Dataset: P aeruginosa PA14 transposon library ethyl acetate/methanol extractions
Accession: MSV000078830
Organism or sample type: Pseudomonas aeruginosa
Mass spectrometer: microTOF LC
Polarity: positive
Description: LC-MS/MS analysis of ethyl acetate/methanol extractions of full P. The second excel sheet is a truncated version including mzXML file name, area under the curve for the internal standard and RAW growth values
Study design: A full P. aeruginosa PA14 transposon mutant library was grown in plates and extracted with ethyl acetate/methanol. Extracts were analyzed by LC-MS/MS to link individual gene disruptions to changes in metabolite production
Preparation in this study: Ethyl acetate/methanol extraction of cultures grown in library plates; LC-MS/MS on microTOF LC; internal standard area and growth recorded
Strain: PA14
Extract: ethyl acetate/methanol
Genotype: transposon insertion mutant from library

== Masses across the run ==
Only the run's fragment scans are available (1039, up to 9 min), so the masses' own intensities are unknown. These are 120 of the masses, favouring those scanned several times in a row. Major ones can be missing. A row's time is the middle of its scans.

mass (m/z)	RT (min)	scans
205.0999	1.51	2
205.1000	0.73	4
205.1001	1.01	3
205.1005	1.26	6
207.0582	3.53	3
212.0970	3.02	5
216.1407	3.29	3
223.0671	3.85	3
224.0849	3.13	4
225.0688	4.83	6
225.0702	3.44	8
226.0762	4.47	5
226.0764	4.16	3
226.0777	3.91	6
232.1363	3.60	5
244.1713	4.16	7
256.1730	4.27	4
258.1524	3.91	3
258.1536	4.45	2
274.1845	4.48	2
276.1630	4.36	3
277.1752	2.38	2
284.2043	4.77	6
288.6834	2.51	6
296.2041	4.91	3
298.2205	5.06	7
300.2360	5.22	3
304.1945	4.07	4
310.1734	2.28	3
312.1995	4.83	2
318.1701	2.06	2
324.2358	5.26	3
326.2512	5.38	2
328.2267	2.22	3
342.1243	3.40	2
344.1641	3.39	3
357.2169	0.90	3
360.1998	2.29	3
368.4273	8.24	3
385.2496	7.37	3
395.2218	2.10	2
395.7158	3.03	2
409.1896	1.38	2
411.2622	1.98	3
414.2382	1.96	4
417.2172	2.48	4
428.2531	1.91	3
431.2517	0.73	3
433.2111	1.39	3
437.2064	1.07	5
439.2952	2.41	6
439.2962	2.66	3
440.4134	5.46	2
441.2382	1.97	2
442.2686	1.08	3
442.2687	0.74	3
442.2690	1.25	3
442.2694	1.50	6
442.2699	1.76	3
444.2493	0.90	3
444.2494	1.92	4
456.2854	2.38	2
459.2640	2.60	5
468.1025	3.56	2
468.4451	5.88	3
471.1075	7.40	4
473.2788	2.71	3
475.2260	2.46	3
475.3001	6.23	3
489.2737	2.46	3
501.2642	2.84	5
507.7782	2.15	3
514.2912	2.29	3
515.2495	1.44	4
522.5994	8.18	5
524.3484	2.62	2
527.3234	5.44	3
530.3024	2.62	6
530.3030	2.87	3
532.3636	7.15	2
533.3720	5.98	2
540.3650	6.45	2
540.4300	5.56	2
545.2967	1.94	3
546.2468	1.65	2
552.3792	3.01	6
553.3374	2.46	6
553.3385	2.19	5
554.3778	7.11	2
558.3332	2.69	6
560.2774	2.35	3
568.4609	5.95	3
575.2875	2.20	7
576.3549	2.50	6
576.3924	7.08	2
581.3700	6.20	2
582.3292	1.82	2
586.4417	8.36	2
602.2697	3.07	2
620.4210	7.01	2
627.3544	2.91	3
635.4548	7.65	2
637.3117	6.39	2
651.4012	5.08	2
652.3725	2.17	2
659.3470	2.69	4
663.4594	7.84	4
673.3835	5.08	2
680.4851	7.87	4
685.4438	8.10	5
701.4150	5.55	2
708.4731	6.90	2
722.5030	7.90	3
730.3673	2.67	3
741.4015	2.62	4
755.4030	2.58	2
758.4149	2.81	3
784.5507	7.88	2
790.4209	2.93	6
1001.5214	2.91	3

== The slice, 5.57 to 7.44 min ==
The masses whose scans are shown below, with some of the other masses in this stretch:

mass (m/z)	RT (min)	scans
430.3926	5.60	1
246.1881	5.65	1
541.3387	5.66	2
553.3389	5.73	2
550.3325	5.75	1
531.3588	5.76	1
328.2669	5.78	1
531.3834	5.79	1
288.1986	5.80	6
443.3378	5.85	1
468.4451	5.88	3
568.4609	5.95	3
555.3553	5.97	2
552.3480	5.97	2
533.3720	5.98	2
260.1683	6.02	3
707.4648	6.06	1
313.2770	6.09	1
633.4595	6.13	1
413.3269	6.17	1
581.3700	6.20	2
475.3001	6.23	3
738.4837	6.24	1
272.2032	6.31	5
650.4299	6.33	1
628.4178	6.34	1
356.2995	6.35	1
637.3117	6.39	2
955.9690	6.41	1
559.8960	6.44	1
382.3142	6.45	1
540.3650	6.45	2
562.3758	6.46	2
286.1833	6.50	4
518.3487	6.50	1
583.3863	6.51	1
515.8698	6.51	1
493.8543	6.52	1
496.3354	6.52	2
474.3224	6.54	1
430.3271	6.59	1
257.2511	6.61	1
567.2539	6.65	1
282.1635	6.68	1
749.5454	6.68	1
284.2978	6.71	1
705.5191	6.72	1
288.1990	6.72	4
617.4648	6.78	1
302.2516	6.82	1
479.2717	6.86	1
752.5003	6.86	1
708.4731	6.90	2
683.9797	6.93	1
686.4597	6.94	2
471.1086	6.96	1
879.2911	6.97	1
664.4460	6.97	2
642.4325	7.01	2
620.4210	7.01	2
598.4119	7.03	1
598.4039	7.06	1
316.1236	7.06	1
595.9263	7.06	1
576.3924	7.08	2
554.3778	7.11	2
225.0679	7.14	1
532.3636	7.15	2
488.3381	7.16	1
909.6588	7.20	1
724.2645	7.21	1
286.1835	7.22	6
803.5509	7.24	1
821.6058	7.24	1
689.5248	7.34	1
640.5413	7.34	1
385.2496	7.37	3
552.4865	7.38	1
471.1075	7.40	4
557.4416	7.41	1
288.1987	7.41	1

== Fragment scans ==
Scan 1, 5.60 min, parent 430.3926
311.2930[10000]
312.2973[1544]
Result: Tentative composition C25H52NO4+. This scan alone may not settle the call.
Peak formulas, by exact mass:
  311.2930 C20H39O2+

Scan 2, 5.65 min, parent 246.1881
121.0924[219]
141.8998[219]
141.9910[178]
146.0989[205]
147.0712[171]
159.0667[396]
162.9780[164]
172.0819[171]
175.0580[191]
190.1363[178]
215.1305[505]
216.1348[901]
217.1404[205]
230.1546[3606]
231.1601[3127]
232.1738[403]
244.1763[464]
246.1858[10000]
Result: Tentative composition C16H24NO+. This scan alone may not settle the call.
Peak formulas, by exact mass:
  230.1546 C15H20NO+ (CH4 lost)
  246.1858 C16H24NO+ (precursor)

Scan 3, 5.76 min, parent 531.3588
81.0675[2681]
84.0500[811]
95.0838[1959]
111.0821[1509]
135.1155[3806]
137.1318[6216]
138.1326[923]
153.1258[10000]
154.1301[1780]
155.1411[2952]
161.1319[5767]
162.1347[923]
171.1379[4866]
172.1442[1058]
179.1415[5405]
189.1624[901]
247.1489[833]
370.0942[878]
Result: Likely formula C28H50O9 ([M+H]+, ion C28H51O9+). Likely class: Fatty Acyls.
Peak formulas, by exact mass:
  95.0838 C7H11+
  111.0821 C7H11O+
  135.1155 C10H15+
  137.1318 C10H17+
  153.1258 C10H17O+
  155.1411 C10H19O+
  161.1319 C12H17+
  171.1379 C10H19O2+
  179.1415 C12H19O+
  189.1624 C14H21+
  247.1489 C19H19+

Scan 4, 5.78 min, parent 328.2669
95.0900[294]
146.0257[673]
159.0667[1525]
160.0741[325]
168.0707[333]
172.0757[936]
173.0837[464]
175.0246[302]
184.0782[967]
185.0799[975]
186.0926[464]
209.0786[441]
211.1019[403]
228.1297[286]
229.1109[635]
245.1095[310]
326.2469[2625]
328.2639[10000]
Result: Tentative composition C22H34NO+. This scan alone may not settle the call.

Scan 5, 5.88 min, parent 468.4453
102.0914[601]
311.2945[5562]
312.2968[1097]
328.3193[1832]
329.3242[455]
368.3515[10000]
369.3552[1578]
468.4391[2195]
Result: Tentatively CCCCCCCCCCCCCCCCCC(=O)OCCN1C(C)(C)CC(O)CC1(C)C or a related isomer (C29H57NO3, [M+H]+).
Peak formulas, by exact mass:
  102.0914 C5H12NO+
  311.2945 C20H39O2+
  328.3193 C20H42NO2+
  368.3515 C23H46NO2+
  468.4391 C29H58NO3+ (precursor)

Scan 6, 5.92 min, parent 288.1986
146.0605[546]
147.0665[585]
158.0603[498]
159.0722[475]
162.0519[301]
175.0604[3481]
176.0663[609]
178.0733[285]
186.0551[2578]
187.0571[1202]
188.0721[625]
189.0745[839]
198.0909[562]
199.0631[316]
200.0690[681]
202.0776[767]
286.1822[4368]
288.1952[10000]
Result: Tentative composition C18H26NO2+. This scan alone may not settle the call.

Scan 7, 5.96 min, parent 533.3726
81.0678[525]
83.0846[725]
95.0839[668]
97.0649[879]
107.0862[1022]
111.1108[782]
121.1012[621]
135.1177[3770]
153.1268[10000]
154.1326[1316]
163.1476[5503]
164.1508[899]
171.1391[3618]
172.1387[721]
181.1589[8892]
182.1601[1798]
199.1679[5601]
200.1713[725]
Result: Tentatively CCCCCCCCCC(CC(=O)OC(CCCCCCC)CC(=O)O)OC1OC(C)C(O)C(O)C1O or a related isomer (C28H52O9, [M+H]+). Likely class: Fatty Acyls.
Candidates for C28H52O9 [M+H]+, with the chance of each:
  26% CCCCCCCCCC(CC(=O)OC(CCCCCCC)CC(=O)O)OC1OC(C)C(O)C(O)C1O
  18% CCCCCCCCCC(CC(=O)O)OC(=O)CC(CCCCCCC)OC1OC(C)C(O)C(O)C1O
  56% none of these
Peak formulas, by exact mass:
  83.0846 C6H11+
  95.0839 C7H11+
  97.0649 C6H9O+
  107.0862 C8H11+
  121.1012 C9H13+
  135.1177 C10H15+
  153.1268 C10H17O+
  163.1476 C12H19+
  171.1391 C10H19O2+
  181.1589 C12H21O+
  199.1679 C12H23O2+

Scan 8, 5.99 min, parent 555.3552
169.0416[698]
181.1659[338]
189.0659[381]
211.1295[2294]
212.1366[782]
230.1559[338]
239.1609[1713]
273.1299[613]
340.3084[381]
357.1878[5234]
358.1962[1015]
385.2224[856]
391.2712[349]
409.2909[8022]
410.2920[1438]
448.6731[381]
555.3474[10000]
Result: Appears at about the same time as scan 7, and together they fit one molecule, C28H52O9, as [M+H]+ there and [M+Na]+ here. Going by this scan only: Tentatively CCCCCCCCCC(CC(=O)O)OC(=O)CC(CCCCCCC)OC1OC(C)C(O)C(O)C1O or a related isomer (C28H52O9, [M+Na]+). Likely class: Fatty Acyls.
Candidates for C28H52O9 [M+Na]+, with the chance of each:
  41% CCCCCCCCCC(CC(=O)O)OC(=O)CC(CCCCCCC)OC1OC(C)C(O)C(O)C1O
  14% CCCCCCCCCC(CC(=O)OC(CCCCCCC)CC(=O)O)OC1OC(C)C(O)C(O)C1O
  45% none of these
Peak formulas, by exact mass:
  211.1295 C10H20NaO3+
  239.1609 C12H24NaO3+
  391.2712 C20H39O7+
  409.2909 C22H42NaO5+
  555.3474 C28H52NaO9+ (precursor)

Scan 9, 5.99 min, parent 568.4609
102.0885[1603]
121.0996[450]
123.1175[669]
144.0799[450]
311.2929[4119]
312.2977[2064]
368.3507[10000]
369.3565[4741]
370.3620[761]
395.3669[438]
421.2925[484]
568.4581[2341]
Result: Likely formula C33H61NO6 ([M+H]+, ion C33H62NO6+).
Candidates for C33H61NO6 [M+H]+, with the chance of each:
  22% CCCCCCCCCCCCCCCCCC(=O)OCCN1C(C)(C)CC(OC(=O)CCC(=O)O)CC1(C)C (in silico)
  78% none of these
Peak formulas, by exact mass:
  121.0996 C9H13+
  123.1175 C9H15+
  144.0799 C10H10N+
  311.2929 C20H39O2+
  368.3507 C23H46NO2+
  568.4581 C33H62NO6+ (precursor)

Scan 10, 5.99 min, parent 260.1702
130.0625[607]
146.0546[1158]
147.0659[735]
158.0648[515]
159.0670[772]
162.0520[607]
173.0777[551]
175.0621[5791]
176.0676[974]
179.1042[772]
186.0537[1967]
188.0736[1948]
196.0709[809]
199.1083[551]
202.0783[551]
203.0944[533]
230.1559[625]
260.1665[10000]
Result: Probably not a sample metabolite as such: calcium adduct ion, CaC15H26N+. This scan alone may not settle the call.

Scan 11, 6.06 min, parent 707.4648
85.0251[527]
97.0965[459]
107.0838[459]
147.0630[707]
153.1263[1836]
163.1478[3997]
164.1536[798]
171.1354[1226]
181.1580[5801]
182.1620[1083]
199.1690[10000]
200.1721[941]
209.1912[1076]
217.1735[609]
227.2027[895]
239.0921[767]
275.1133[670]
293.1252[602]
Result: Tentative composition C36H67O13+. This scan alone may not settle the call.
Candidates for C36H66O13 [M+H]+, with the chance of each:
  12% CCCCCCCCCC(CC(=O)O)OC(=O)CC(CCCCCCCCC)OC1OC(C)C(O)C(O)C1OC1OC(C)C(O)C(O)C1O
  88% none of these
Peak formulas, by exact mass:
  107.0838 C8H11+
  153.1263 C10H17O+
  163.1478 C12H19+
  181.1580 C12H21O+
  199.1690 C12H23O2+
  209.1912 C14H25O+
  227.2027 C14H27O2+
  239.0921 C12H15O5+
  275.1133 C12H19O7+
  293.1252 C12H21O8+

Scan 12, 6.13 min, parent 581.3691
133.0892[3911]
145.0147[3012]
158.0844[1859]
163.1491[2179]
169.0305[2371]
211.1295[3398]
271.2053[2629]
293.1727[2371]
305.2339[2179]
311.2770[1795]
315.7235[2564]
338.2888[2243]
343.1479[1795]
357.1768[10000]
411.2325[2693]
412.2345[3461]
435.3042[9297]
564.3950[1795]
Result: Ion formula C30H54NaO9+; adduct and structure open. This scan alone may not settle the call.

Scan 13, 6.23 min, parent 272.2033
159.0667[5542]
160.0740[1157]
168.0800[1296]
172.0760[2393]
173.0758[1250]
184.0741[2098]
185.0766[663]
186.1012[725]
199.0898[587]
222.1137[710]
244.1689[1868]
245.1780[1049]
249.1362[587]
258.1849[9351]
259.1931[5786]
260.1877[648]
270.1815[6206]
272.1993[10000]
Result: Tentative composition C18H26NO+. This scan alone may not settle the call.
Peak formulas, by exact mass:
  160.0740 C10H10NO+
  172.0760 C11H10NO+
  244.1689 C16H22NO+ (C2H4 lost)
  258.1849 C17H24NO+ (CH2 lost)
  272.1993 C18H26NO+ (precursor)

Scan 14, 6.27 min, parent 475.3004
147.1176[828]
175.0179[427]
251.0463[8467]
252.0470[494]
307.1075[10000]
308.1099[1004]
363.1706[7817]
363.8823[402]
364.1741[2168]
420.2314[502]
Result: Likely formula C28H43O4P ([M+H]+, ion C28H44O4P+). Likely class: Organic phosphoric acids and derivatives.
Peak formulas, by exact mass:
  147.1176 C11H15+
  307.1075 C16H20O4P+
  363.1706 C20H28O4P+

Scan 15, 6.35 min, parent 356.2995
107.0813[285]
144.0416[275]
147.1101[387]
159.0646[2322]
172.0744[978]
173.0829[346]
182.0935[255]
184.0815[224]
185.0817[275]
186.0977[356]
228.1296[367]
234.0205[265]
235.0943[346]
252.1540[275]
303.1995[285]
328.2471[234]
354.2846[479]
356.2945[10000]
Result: Tentative composition C24H38NO+. This scan alone may not settle the call.

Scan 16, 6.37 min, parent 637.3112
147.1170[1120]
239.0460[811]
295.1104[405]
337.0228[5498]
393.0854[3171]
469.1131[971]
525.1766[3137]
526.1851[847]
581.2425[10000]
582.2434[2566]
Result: Tentative composition C33H51O8P2+.
Candidates for C33H50O8P2 [M+H]+, with the chance of each:
  47% CC(C)(C)c1ccc(OP2(=O)OCC3(CO2)COP(=O)(Oc2ccc(C(C)(C)C)cc2C(C)(C)C)OC3)c(C(C)(C)C)c1
  53% none of these
Peak formulas, by exact mass:
  147.1170 C11H15+
  393.0854 C15H23O8P2+
  469.1131 C21H27O8P2+
  525.1766 C25H35O8P2+
  581.2425 C29H43O8P2+ (C4H8 lost)

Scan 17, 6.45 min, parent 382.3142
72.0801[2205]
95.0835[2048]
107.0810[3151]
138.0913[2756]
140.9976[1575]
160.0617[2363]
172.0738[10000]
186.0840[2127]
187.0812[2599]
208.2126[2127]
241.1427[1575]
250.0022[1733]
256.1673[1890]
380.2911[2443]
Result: Tentative composition C26H40NO+. This scan alone may not settle the call.

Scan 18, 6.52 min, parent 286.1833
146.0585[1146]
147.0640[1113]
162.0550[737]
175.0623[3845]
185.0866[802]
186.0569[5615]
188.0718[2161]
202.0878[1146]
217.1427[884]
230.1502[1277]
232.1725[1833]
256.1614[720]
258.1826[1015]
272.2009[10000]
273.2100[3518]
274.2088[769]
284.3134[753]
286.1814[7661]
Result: Tentative composition C18H24NO2+. This scan alone may not settle the call.

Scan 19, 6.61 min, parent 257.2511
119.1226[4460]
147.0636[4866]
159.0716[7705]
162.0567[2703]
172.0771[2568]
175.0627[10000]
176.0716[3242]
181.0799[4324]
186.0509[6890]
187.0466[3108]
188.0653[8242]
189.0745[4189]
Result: Tentative composition C16H33O2+. This scan alone may not settle the call. Some main peaks are unassigned, so the spectrum may be mixed.

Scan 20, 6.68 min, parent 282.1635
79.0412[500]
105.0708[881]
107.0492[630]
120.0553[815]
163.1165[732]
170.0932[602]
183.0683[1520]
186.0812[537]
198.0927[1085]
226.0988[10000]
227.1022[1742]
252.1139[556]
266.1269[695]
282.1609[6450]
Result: Tentative composition C17H20N3O+. This scan alone may not settle the call.
Peak formulas, by exact mass:
  105.0708 C8H9+
  107.0492 C7H7O+
  120.0553 C6H6N3+
  198.0927 C13H12NO+ (C4H8N2 lost)
  226.0988 C13H12N3O+ (C4H8 lost)
  252.1139 C15H14N3O+ (C2H6 lost)
  266.1269 C16H16N3O+ (CH4 lost)
  282.1609 C17H20N3O+ (precursor)

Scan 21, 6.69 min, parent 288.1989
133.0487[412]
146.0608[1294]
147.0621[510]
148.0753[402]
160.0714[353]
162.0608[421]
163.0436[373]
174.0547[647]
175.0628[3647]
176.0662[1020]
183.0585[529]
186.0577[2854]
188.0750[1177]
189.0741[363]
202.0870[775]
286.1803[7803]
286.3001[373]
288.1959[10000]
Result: Probably not a sample metabolite as such: calcium adduct ion, CaC17H30N+.

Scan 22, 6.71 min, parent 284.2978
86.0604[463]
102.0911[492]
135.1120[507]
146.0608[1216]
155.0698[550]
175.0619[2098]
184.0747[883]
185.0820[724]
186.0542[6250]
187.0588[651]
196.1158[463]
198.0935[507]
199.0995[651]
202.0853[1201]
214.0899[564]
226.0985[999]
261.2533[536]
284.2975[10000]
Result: Tentative composition C18H38NO+. This scan alone may not settle the call.

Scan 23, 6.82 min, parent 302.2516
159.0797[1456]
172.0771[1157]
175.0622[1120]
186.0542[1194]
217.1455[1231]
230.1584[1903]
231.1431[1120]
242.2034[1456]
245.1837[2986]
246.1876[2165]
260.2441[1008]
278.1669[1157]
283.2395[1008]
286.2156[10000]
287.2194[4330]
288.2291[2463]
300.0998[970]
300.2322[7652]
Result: Tentative composition C20H32NO+. This scan alone may not settle the call.

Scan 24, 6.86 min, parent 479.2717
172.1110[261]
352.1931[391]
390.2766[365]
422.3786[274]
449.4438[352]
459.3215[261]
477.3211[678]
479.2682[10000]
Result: Tentative composition C28H41NaO3P+. This ion alone may not settle the call.

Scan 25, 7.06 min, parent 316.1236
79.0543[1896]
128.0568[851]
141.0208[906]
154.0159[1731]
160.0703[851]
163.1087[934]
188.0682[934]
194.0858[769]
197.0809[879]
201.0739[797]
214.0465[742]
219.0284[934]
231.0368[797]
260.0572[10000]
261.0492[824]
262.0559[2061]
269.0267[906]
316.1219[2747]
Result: Tentatively Bumetrizole, Cc1cc(-n2nc3ccc(Cl)cc3n2)c(O)c(C(C)(C)C)c1 (C17H18ClN3O, [M+H]+). Likely class: Azoles.
Candidates for C17H18ClN3O [M+H]+, with the chance of each:
  58% Bumetrizole, Cc1cc(-n2nc3ccc(Cl)cc3n2)c(O)c(C(C)(C)C)c1
  42% none of these
Peak formulas, by exact mass:
  79.0543 C6H7+
  141.0208 C6H6ClN2+
  154.0159 C6H5ClN3+
  260.0572 C13H11ClN3O+ (C4H8 lost)
  316.1219 C17H19ClN3O+ (precursor)

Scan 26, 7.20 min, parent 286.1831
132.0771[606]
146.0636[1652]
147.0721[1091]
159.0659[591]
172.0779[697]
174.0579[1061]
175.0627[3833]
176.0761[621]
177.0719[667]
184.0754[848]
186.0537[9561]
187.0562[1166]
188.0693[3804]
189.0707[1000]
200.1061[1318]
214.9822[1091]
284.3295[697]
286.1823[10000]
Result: Likely formula C18H23NO2 ([M+H]+, ion C18H24NO2+). Likely class: Quinolines and derivatives. This scan alone may not settle the call.
Peak formulas, by exact mass:
  184.0754 C12H10NO+
  186.0537 C11H8NO2+
  188.0693 C11H10NO2+ (C7H14 lost)
  200.1061 C13H14NO+ (C5H10O lost)
  286.1823 C18H24NO2+ (precursor)

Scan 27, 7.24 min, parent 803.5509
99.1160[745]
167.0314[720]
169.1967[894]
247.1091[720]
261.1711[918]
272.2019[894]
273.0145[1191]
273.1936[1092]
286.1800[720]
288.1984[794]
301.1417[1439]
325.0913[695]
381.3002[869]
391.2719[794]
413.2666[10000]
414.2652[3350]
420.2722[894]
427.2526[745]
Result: Tentative composition C48H76NaO8+. This scan alone may not settle the call.
Peak formulas, by exact mass:
  99.1160 C7H15+
  167.0314 C6H8NaO4+
  169.1967 C12H25+
  261.1711 C13H25O5+
  391.2719 C20H39O7+
  427.2526 C26H35O5+

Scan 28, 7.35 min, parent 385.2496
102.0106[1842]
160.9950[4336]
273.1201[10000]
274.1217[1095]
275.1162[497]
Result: Likely formula C19H36N4S2 ([M+H]+, ion C19H37N4S2+).
Candidates for C19H36N4S2 [M+H]+, with the chance of each:
  10% 6-(dioctylamino)-1H-1,3,5-triazine-2,4-dithione, CCCCCCCCN(CCCCCCCC)c1nc(=S)[nH]c(=S)[nH]1
  6% 6-[bis(2-ethylhexyl)amino]-1H-1,3,5-triazine-2,4-dithione, CCCCC(CC)CN(CC(CC)CCCC)c1nc(=S)[nH]c(=S)[nH]1
  84% none of these
Peak formulas, by exact mass:
  273.1201 C11H21N4S2+

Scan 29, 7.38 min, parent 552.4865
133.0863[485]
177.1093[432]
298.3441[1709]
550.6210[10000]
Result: Likely formula C30H62O7 ([M+NH4]+, ion C30H66NO7+). Some main peaks are unassigned, so the spectrum may be mixed.

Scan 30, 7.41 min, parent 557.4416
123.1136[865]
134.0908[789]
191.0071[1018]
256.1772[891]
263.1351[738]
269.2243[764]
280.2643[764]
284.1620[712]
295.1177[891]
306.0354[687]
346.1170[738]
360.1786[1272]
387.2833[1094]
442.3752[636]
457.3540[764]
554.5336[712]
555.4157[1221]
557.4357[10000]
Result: Elutes with scan 29, and together they fit one molecule, C30H62O7, as [M+NH4]+ there and [M+Na]+ here. That would make the ion C30H62NaO7+.

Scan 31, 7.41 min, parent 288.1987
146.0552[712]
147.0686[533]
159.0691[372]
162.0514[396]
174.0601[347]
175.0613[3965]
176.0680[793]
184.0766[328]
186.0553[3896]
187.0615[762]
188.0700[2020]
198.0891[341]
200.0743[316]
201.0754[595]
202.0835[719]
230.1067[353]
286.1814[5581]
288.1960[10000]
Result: Probably not a sample metabolite as such: calcium adduct ion, CaC17H30N+.

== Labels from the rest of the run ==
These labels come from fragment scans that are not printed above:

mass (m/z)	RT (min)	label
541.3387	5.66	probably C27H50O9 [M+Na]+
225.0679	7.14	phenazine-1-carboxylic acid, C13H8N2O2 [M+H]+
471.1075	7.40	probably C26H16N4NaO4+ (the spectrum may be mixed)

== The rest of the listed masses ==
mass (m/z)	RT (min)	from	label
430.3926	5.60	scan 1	tentatively C25H52NO4+
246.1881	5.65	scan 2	tentatively C16H24NO+
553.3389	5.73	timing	probably [M+Na]+ of the molecule that gives 531.3588 (C28H50O9)
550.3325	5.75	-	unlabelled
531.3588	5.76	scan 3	probably C28H50O9 [M+H]+
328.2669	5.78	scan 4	tentatively C22H34NO+
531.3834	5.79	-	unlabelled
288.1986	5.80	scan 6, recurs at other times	tentatively C18H26NO2+ (perhaps background, or a peak's tail)
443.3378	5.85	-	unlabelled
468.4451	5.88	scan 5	tentatively CCCCCCCCCCCCCCCCCC(=O)OCCN1C(C)(C)CC(O)CC1(C)C or an isomer, C29H57NO3 [M+H]+, usually a lab contaminant
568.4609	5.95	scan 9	probably C33H61NO6 [M+H]+
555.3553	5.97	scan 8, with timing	tentatively CCCCCCCCCC(CC(=O)O)OC(=O)CC(CCCCCCC)OC1OC(C)C(O)C(O)C1O or an isomer, C28H52O9 [M+Na]+, though it may just be [M+Na]+ of the molecule that gives 533.3720 (C28H52O9)
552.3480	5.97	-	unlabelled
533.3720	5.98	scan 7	tentatively CCCCCCCCCC(CC(=O)OC(CCCCCCC)CC(=O)O)OC1OC(C)C(O)C(O)C1O or an isomer, C28H52O9 [M+H]+
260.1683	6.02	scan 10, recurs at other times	probably a calcium adduct ion (perhaps background, or a peak's tail)
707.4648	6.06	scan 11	tentatively C36H67O13+
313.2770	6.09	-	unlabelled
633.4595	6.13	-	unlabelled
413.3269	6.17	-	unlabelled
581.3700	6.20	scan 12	probably C30H54NaO9+
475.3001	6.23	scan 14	probably C28H43O4P [M+H]+
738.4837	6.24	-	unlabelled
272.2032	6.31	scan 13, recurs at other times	tentatively C18H26NO+ (perhaps background, or a peak's tail)
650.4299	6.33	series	probably an ethoxylated polymer, in a series 44.026 Da apart in neutral mass
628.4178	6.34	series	probably an ethoxylated polymer, in a series 44.026 Da apart in neutral mass
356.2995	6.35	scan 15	tentatively C24H38NO+
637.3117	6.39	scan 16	tentatively C33H51O8P2+
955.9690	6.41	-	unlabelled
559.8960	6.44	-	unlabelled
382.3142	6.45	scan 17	tentatively C26H40NO+
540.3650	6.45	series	probably an ethoxylated polymer, in a series 44.026 Da apart in neutral mass
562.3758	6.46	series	probably an ethoxylated polymer, in a series 44.026 Da apart in neutral mass
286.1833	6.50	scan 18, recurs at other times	tentatively C18H24NO2+ (perhaps background, or a peak's tail)
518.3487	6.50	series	probably an ethoxylated polymer, in a series 44.026 Da apart in neutral mass
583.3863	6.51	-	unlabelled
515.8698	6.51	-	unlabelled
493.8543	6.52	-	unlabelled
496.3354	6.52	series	probably an ethoxylated polymer, in a series 44.026 Da apart in neutral mass
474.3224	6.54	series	probably an ethoxylated polymer, in a series 44.026 Da apart in neutral mass
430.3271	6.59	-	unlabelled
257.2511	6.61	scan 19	tentatively C16H33O2+ (the spectrum may be mixed)
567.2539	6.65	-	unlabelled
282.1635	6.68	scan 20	tentatively C17H20N3O+
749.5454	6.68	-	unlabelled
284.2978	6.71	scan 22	tentatively C18H38NO+
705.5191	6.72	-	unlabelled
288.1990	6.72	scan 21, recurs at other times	probably a calcium adduct ion (perhaps background, or a peak's tail)
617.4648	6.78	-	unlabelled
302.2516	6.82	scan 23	tentatively C20H32NO+
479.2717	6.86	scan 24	tentatively C28H41NaO3P+
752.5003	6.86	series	probably an ethoxylated polymer, in a series 44.026 Da apart in neutral mass
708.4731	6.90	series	probably an ethoxylated polymer, in a series 44.026 Da apart in neutral mass
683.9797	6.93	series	probably an ethoxylated polymer, in a series 44.026 Da apart in neutral mass
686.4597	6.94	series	probably an ethoxylated polymer, in a series 44.026 Da apart in neutral mass
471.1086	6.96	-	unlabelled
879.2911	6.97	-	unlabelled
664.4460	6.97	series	probably an ethoxylated polymer, in a series 44.026 Da apart in neutral mass
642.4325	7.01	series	probably an ethoxylated polymer, in a series 44.026 Da apart in neutral mass
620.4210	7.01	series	probably an ethoxylated polymer, in a series 44.026 Da apart in neutral mass
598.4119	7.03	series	probably an ethoxylated polymer, in a series 44.026 Da apart in neutral mass
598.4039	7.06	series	probably an ethoxylated polymer, in a series 44.026 Da apart in neutral mass
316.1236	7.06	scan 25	tentatively Bumetrizole, C17H18ClN3O [M+H]+, usually a lab contaminant
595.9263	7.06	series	probably an ethoxylated polymer, in a series 44.026 Da apart in neutral mass
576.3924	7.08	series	probably an ethoxylated polymer, in a series 44.026 Da apart in neutral mass
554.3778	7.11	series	probably an ethoxylated polymer, in a series 44.026 Da apart in neutral mass
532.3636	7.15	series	probably an ethoxylated polymer, in a series 44.026 Da apart in neutral mass
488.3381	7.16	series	probably an ethoxylated polymer, in a series 44.026 Da apart in neutral mass
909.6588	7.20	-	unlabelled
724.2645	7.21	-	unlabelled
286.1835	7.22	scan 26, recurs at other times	probably C18H23NO2 [M+H]+ (perhaps background, or a peak's tail)
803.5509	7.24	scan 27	tentatively C48H76NaO8+
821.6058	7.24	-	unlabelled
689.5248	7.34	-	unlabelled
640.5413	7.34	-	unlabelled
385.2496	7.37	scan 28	probably C19H36N4S2 [M+H]+
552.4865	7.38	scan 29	probably C30H62O7 [M+NH4]+ (the spectrum may be mixed)
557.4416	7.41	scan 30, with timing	probably [M+Na]+ of the molecule that gives 552.4865 (C30H62O7)
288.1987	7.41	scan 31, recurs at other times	probably a calcium adduct ion (perhaps background, or a peak's tail)

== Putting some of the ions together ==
- At 5.76 min, 2 masses probably come from one molecule, C28H50O9: 531.3588 [M+H]+ and 553.3389 [M+Na]+.
- At 7.38 min, 2 masses probably come from one molecule, C30H62O7: 552.4865 [M+NH4]+ and 557.4416 [M+Na]+.